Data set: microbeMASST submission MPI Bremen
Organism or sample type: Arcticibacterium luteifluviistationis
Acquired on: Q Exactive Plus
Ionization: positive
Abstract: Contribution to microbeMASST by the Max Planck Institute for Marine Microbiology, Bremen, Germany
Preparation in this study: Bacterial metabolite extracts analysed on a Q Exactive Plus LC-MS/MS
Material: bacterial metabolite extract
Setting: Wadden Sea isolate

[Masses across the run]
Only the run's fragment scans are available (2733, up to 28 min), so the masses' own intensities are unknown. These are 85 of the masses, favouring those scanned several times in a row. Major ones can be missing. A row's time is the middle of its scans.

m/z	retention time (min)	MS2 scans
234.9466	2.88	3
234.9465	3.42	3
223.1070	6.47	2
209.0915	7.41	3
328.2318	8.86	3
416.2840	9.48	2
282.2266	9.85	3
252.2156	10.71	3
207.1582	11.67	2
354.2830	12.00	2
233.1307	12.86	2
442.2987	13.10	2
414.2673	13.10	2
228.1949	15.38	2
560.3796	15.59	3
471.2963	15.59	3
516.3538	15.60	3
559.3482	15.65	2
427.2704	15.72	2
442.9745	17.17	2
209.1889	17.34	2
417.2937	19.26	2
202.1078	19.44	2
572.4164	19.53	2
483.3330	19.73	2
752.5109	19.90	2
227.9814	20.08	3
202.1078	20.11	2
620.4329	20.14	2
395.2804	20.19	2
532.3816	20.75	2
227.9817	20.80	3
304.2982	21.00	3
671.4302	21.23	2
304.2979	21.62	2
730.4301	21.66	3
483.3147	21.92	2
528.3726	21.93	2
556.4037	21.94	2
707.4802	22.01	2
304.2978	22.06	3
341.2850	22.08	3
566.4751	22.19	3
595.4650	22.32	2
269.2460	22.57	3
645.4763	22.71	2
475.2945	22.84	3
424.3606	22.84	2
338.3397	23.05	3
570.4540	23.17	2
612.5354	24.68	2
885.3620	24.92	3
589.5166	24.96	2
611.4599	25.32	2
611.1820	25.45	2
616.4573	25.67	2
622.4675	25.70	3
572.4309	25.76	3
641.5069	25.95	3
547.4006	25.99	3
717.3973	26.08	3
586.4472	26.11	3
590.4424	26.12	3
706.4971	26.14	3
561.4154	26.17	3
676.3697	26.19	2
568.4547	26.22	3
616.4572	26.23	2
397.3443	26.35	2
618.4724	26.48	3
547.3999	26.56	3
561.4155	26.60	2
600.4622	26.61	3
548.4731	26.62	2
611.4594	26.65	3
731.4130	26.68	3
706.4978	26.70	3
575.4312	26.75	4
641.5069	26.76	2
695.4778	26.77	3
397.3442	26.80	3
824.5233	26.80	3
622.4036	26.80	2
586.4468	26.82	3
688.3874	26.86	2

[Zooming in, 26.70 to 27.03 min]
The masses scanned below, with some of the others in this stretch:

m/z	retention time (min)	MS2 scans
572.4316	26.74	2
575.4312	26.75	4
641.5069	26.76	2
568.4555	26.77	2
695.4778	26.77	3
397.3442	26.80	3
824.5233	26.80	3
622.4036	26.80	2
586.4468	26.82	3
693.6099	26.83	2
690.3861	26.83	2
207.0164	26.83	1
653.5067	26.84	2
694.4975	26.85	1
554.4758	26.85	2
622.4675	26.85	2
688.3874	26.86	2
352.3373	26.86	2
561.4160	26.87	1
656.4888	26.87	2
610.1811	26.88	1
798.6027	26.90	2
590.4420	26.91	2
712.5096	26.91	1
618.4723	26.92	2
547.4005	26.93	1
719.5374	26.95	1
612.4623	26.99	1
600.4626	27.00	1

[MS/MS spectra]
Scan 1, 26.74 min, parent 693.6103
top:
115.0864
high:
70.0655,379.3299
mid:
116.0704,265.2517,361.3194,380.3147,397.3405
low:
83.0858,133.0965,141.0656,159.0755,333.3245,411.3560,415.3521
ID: Likely formula C42H80N2O5 ([M+H]+, ion C42H81N2O5+). Confidence 0.98. Likely class: Carboxylic acids and derivatives.
Peak assignments: 397.3405 C23H45N2O3+; 380.3147 C23H42NO3+; 379.3299 C23H43N2O2+; 361.3194 C23H41N2O+; 265.2517 C18H33O+; 116.0704 C5H10NO2+; 115.0864 C5H11N2O+; 70.0655 C4H8N+
Candidates for C42H80N2O5 [M+H]+, with the chance of each: CCCCCCCCCCCCCCCC(CC(=O)NC(CCCN)C(=O)O)OC(=O)CCCCCCCCCC1CC1CCCCCC (24%); CCCCCCCCCC=CCCCCCCCC(=O)OC(CCCCCCCCC)CCCCCCCC(=O)NC(CCCN)C(=O)O (3%); CCCCCCCCC=CCCCCCCCCC(=O)OC(CCCCCCCCCCCCCCC)CC(=O)NC(CCCN)C(=O)O (in silico) (3%); not listed (70%)

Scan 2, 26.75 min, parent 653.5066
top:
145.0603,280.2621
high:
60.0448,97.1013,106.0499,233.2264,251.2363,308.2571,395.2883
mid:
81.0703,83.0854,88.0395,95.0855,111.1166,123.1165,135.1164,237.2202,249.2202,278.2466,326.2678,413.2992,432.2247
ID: [M+H]+ of C37H68N2O7; a weak lead is CCCCCC=CCCCCCCCC(=O)OC(CCCCCCCC)CCCCCCCC(=O)NCC(=O)NC(CO)C(=O)O or something close to it. Confidence 0.53. Likely class: Carboxylic acids and derivatives.
Peak assignments: 413.2992 C22H41N2O5+; 395.2883 C22H39N2O4+; 326.2678 C19H36NO3+; 308.2571 C19H34NO2+; 280.2621 C18H34NO+; 278.2466 C18H32NO+; 251.2363 C17H31O+; 249.2202 C17H29O+; 237.2202 C16H29O+; 233.2264 C17H29+; 145.0603 C5H9N2O3+; 135.1164 C10H15+; 123.1165 C9H15+; 111.1166 C8H15+; 106.0499 C3H8NO3+; 97.1013 C7H13+; 95.0855 C7H11+; 88.0395 C3H6NO2+; 83.0854 C6H11+; 81.0703 C6H9+; 60.0448 C2H6NO+

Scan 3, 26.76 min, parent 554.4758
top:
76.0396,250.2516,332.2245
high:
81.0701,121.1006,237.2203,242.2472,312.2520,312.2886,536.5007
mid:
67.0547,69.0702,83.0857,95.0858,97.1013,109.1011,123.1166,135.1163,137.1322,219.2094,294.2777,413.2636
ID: Likely formula C33H63NO5 ([M+H]+, ion C33H64NO5+). Confidence 0.93. Likely class: Carboxylic acids and derivatives. A better scan would help confirm this.
Peak assignments: 312.2886 C19H38NO2+; 312.2520 C18H34NO3+; 294.2777 C19H36NO+; 250.2516 C17H32N+; 242.2472 C15H32NO+; 237.2203 C16H29O+; 219.2094 C16H27+; 137.1322 C10H17+; 135.1163 C10H15+; 123.1166 C9H15+; 121.1006 C9H13+; 109.1011 C8H13+; 97.1013 C7H13+; 95.0858 C7H11+; 83.0857 C6H11+; 81.0701 C6H9+; 76.0396 C2H6NO2+; 69.0702 C5H9+; 67.0547 C5H7+
Candidates for C33H63NO5 [M+H]+, with the chance of each: Topostin B-553, CCCCCCCCCCCCCC(CC(=O)NCC(=O)O)OC(=O)CCCCCCCCCCCC(C)C (9%); CC(C)CCCCCCCCCCCC(=O)OC(CCCCCCCCCCC(C)C)CC(=O)NCC(=O)O (7%); NAGly 15:0/16:0, CCCCCCCCCCCCCCC(=O)OC(CCCCCCCC)CCCCCCC(=O)NCC(=O)O (4%); not listed (80%)

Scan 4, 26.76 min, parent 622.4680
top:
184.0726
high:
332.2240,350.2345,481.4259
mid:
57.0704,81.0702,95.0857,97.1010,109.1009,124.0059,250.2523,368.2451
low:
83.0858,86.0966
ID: Ranked ion formulas (unconfirmed): C33H68NO7S+, score 0.15. Low-mass fragments fit 109.1009 C8H13+, 97.1010 C7H13+, 95.0857 C7H11+.

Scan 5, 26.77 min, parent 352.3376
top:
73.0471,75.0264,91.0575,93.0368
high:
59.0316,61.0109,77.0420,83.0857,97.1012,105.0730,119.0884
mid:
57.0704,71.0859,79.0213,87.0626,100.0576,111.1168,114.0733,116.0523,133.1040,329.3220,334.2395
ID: Low-mass fragments fit 111.1168 C8H15+, 97.1012 C7H13+, 83.0857 C6H11+, 71.0859 C5H11+.

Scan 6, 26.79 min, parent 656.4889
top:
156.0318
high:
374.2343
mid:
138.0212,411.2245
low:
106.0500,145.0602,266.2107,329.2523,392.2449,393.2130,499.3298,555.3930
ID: Ion formula probably C37H70NO6S+. Confidence 0.55.
Peak assignments: 374.2343 C19H36NO4S+; 156.0318 C3H10NO4S+; 138.0212 C3H8NO3S+

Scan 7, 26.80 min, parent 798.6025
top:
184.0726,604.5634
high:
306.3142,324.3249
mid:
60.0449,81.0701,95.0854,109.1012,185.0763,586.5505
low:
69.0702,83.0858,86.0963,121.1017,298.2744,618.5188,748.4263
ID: Low-mass fragments fit 95.0854 C7H11+, 81.0701 C6H9+.

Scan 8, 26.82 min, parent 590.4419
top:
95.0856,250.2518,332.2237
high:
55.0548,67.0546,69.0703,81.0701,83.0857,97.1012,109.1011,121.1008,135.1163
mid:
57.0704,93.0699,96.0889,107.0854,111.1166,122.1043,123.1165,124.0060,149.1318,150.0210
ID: Likely formula C32H63NO6S ([M+H]+, ion C32H64NO6S+). Confidence 0.76.
Peak assignments: 332.2237 C17H34NO3S+; 250.2518 C17H32N+; 150.0210 C4H8NO3S+; 149.1318 C11H17+; 135.1163 C10H15+; 124.0060 C2H6NO3S+; 123.1165 C9H15+; 121.1008 C9H13+; 111.1166 C8H15+; 109.1011 C8H13+; 107.0854 C8H11+; 97.1012 C7H13+; 95.0856 C7H11+; 93.0699 C7H9+; 83.0857 C6H11+; 81.0701 C6H9+; 69.0703 C5H9+; 67.0546 C5H7+; 57.0704 C4H9+; 55.0548 C4H7+

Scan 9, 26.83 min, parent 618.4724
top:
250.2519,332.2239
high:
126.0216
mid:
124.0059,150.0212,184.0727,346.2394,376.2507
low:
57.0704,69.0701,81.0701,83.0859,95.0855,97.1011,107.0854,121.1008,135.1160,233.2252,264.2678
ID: [M+H]+ of C34H67NO6S; a weak lead is Flavocristamide A, CC(C)CCCCCCCCCC=CC(O)C(CS(=O)(=O)O)NC(=O)CC(O)CCCCCCCCCCCC(C)C or something close to it. Confidence 0.52.
Peak assignments: 376.2507 C19H38NO4S+; 346.2394 C18H36NO3S+; 332.2239 C17H34NO3S+; 250.2519 C17H32N+; 150.0212 C4H8NO3S+; 126.0216 C2H8NO3S+; 124.0059 C2H6NO3S+
Candidates for C34H67NO6S [M+H]+, with the chance of each: Flavocristamide A, CC(C)CCCCCCCCCC=CC(O)C(CS(=O)(=O)O)NC(=O)CC(O)CCCCCCCCCCCC(C)C (33%); CCCCCCCCCCCCC=CC(O)C(CS(=O)(=O)O)NC(=O)C(O)CCCCCCCCCCCCCCC (5%); not listed (62%)

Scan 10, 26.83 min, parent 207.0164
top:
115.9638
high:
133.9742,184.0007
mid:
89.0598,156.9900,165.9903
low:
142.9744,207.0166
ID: Reads as inorganic or metal-containing ion. Confidence 0.80.

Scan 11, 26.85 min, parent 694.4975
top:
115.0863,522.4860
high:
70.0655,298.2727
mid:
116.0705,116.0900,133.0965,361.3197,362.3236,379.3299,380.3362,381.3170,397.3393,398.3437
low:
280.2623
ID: Ion formula probably C36H73NO9P+. Another ion of the same compound would help confirm this. Confidence 0.79.
Peak assignments: 522.4860 C33H64NO3+; 298.2727 C18H36NO2+; 116.0705 C5H10NO2+; 70.0655 C4H8N+

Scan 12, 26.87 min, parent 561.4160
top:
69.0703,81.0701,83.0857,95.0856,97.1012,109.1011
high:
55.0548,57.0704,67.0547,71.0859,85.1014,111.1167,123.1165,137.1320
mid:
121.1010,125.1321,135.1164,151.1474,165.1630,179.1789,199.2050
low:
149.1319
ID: Ion formula probably C31H61O6S+. Another ion of the same compound would help confirm this. Confidence 0.85.
Peak assignments: 199.2050 C13H27O+; 179.1789 C13H23+; 165.1630 C12H21+; 151.1474 C11H19+; 137.1320 C10H17+; 135.1164 C10H15+; 125.1321 C9H17+; 123.1165 C9H15+; 121.1010 C9H13+; 111.1167 C8H15+; 109.1011 C8H13+; 97.1012 C7H13+; 95.0856 C7H11+; 85.1014 C6H13+; 83.0857 C6H11+; 81.0701 C6H9+; 71.0859 C5H11+; 69.0703 C5H9+; 67.0547 C5H7+; 57.0704 C4H9+; 55.0548 C4H7+

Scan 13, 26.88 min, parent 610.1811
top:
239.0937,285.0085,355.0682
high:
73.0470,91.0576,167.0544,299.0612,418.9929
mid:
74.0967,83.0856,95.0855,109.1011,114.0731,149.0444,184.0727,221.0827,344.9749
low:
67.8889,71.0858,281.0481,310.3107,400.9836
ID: Reads as siloxane background ion. Confidence 0.95.

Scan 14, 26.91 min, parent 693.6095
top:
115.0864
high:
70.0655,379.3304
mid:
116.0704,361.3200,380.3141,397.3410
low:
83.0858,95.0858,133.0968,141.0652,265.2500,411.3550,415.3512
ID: Likely formula C42H80N2O5 ([M+H]+, ion C42H81N2O5+). Confidence 0.98. Likely class: Carboxylic acids and derivatives.
Peak assignments: 397.3410 C23H45N2O3+; 380.3141 C23H42NO3+; 379.3304 C23H43N2O2+; 361.3200 C23H41N2O+; 116.0704 C5H10NO2+; 115.0864 C5H11N2O+; 70.0655 C4H8N+
Candidates for C42H80N2O5 [M+H]+, with the chance of each: CCCCCCCCCCCCCCCC(CC(=O)NC(CCCN)C(=O)O)OC(=O)CCCCCCCCCC1CC1CCCCCC (24%); CCCCCCCCCC=CCCCCCCCC(=O)OC(CCCCCCCCC)CCCCCCCC(=O)NC(CCCN)C(=O)O (3%); CCCCCCCCC=CCCCCCCCCC(=O)OC(CCCCCCCCCCCCCCC)CC(=O)NC(CCCN)C(=O)O (in silico) (3%); not listed (70%)

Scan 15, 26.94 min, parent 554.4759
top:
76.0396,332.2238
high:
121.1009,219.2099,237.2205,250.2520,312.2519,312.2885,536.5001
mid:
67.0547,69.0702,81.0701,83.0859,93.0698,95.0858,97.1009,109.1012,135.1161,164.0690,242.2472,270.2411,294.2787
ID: Likely formula C33H63NO5 ([M+H]+, ion C33H64NO5+). Confidence 0.93. Likely class: Carboxylic acids and derivatives. A better scan would help confirm this.
Peak assignments: 312.2885 C19H38NO2+; 312.2519 C18H34NO3+; 294.2787 C19H36NO+; 250.2520 C17H32N+; 242.2472 C15H32NO+; 237.2205 C16H29O+; 219.2099 C16H27+; 135.1161 C10H15+; 121.1009 C9H13+; 109.1012 C8H13+; 97.1009 C7H13+; 95.0858 C7H11+; 93.0698 C7H9+; 83.0859 C6H11+; 81.0701 C6H9+; 76.0396 C2H6NO2+; 69.0702 C5H9+; 67.0547 C5H7+
Candidates for C33H63NO5 [M+H]+, with the chance of each: Topostin B-553, CCCCCCCCCCCCCC(CC(=O)NCC(=O)O)OC(=O)CCCCCCCCCCCC(C)C (9%); CC(C)CCCCCCCCCCCC(=O)OC(CCCCCCCCCCC(C)C)CC(=O)NCC(=O)O (7%); NAGly 15:0/16:0, CCCCCCCCCCCCCCC(=O)OC(CCCCCCCC)CCCCCCC(=O)NCC(=O)O (4%); not listed (80%)

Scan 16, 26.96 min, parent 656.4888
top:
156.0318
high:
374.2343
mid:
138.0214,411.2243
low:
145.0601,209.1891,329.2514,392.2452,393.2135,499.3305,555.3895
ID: Ranked ion formulas (unconfirmed): C37H70NO6S+, score 0.40.

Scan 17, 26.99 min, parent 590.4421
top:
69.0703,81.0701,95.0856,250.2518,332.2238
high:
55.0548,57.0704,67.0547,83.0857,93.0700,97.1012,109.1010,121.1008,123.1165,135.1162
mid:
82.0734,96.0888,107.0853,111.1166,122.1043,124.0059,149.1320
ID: Likely formula C32H63NO6S ([M+H]+, ion C32H64NO6S+). Confidence 0.76.
Peak assignments: 332.2238 C17H34NO3S+; 250.2518 C17H32N+; 149.1320 C11H17+; 135.1162 C10H15+; 124.0059 C2H6NO3S+; 123.1165 C9H15+; 121.1008 C9H13+; 111.1166 C8H15+; 109.1010 C8H13+; 107.0853 C8H11+; 97.1012 C7H13+; 95.0856 C7H11+; 93.0700 C7H9+; 83.0857 C6H11+; 81.0701 C6H9+; 69.0703 C5H9+; 67.0547 C5H7+; 57.0704 C4H9+; 55.0548 C4H7+

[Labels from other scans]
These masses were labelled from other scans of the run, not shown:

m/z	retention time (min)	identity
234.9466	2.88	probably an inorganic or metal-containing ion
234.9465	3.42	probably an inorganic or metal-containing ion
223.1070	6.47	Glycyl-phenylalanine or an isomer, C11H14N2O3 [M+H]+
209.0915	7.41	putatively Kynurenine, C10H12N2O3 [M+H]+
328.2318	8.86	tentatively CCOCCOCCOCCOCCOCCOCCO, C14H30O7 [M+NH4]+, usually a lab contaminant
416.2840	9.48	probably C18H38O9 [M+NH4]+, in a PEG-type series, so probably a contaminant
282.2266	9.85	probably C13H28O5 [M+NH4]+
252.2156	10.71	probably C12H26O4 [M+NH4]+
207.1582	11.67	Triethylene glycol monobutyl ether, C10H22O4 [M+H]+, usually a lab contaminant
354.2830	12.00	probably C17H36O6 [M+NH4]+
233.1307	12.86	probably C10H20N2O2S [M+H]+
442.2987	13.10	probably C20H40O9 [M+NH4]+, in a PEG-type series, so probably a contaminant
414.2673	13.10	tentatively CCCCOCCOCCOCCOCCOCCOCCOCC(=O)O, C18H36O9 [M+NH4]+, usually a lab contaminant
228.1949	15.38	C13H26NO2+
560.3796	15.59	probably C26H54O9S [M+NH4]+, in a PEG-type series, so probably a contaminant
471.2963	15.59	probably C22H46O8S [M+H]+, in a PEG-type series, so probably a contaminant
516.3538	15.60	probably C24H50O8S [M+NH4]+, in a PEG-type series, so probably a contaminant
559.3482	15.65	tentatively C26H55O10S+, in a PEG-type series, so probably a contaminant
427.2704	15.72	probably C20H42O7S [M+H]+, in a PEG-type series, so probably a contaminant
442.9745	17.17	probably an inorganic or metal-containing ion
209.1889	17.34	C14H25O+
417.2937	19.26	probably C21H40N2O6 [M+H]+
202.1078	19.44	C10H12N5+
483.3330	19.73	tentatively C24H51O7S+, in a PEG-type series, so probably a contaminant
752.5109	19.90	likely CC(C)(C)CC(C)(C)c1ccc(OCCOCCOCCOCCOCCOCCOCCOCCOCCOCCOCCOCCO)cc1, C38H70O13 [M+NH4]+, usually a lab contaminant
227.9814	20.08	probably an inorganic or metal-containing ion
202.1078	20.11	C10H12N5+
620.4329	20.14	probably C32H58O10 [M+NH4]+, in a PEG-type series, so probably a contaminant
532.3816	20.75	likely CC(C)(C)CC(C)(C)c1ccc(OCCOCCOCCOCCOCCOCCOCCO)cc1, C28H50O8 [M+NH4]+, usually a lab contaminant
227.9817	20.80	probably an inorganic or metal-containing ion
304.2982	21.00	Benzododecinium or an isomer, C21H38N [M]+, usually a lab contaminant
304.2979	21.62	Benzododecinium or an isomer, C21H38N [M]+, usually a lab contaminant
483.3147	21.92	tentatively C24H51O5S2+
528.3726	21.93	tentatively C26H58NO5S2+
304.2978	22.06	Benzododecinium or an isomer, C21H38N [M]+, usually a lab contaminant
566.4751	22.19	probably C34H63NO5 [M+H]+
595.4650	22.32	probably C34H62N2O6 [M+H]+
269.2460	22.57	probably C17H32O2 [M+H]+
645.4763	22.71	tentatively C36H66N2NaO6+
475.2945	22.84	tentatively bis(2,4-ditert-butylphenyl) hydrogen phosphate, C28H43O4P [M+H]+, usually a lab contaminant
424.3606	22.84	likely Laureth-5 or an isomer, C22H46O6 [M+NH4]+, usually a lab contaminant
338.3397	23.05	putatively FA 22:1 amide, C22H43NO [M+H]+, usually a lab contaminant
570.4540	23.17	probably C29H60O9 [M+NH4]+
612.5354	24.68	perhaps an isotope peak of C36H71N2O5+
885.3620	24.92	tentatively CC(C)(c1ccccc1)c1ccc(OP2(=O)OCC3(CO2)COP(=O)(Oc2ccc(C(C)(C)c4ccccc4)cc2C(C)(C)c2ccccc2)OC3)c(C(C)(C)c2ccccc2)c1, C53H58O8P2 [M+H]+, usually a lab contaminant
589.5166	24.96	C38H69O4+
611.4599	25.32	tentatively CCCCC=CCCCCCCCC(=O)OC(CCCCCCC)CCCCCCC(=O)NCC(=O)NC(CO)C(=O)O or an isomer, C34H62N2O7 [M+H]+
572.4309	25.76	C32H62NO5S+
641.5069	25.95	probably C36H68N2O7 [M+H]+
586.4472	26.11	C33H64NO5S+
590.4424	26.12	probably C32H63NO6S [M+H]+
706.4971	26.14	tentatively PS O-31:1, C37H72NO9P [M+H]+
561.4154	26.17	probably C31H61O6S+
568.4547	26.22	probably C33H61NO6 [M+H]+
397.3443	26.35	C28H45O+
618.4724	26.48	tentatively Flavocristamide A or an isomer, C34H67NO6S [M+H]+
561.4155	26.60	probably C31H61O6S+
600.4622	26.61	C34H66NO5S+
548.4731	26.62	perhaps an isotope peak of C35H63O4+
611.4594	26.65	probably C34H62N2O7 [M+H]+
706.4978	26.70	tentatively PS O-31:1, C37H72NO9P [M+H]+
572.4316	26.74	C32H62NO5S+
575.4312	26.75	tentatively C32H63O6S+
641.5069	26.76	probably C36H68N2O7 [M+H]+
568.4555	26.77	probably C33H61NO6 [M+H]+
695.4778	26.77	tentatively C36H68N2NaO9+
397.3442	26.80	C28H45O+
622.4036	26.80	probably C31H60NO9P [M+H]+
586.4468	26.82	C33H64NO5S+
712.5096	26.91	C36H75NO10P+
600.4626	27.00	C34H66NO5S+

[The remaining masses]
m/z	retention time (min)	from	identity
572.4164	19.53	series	likely a PEG-type polymer or detergent, one of a series with steps of C2H4O
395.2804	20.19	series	likely a PEG-type polymer or detergent, one of a series with steps of C2H4O
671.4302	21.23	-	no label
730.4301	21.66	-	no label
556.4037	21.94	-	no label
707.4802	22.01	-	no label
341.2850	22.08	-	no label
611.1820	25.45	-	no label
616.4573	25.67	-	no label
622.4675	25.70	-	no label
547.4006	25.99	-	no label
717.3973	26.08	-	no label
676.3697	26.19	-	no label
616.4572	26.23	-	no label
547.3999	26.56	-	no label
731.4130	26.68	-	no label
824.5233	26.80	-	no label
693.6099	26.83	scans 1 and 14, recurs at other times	probably C42H80N2O5 [M+H]+ (perhaps background, or a peak's tail)
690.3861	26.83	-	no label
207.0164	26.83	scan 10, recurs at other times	probably an inorganic or metal-containing ion (perhaps background, or a peak's tail)
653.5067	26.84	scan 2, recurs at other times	tentatively CCCCCC=CCCCCCCCC(=O)OC(CCCCCCCC)CCCCCCCC(=O)NCC(=O)NC(CO)C(=O)O or an isomer, C37H68N2O7 [M+H]+ (perhaps background, or a peak's tail)
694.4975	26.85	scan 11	tentatively C36H73NO9P+
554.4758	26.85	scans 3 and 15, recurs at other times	probably C33H63NO5 [M+H]+ (perhaps background, or a peak's tail)
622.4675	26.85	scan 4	no label
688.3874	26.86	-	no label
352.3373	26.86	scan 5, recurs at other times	no label (perhaps background, or a peak's tail)
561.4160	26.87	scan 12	tentatively C31H61O6S+
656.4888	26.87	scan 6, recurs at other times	tentatively C37H70NO6S+ (perhaps background, or a peak's tail)
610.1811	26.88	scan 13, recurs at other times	probably a siloxane background ion (perhaps background, or a peak's tail)
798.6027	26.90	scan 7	no label
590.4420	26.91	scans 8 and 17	probably C32H63NO6S [M+H]+
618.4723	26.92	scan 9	tentatively Flavocristamide A or an isomer, C34H67NO6S [M+H]+
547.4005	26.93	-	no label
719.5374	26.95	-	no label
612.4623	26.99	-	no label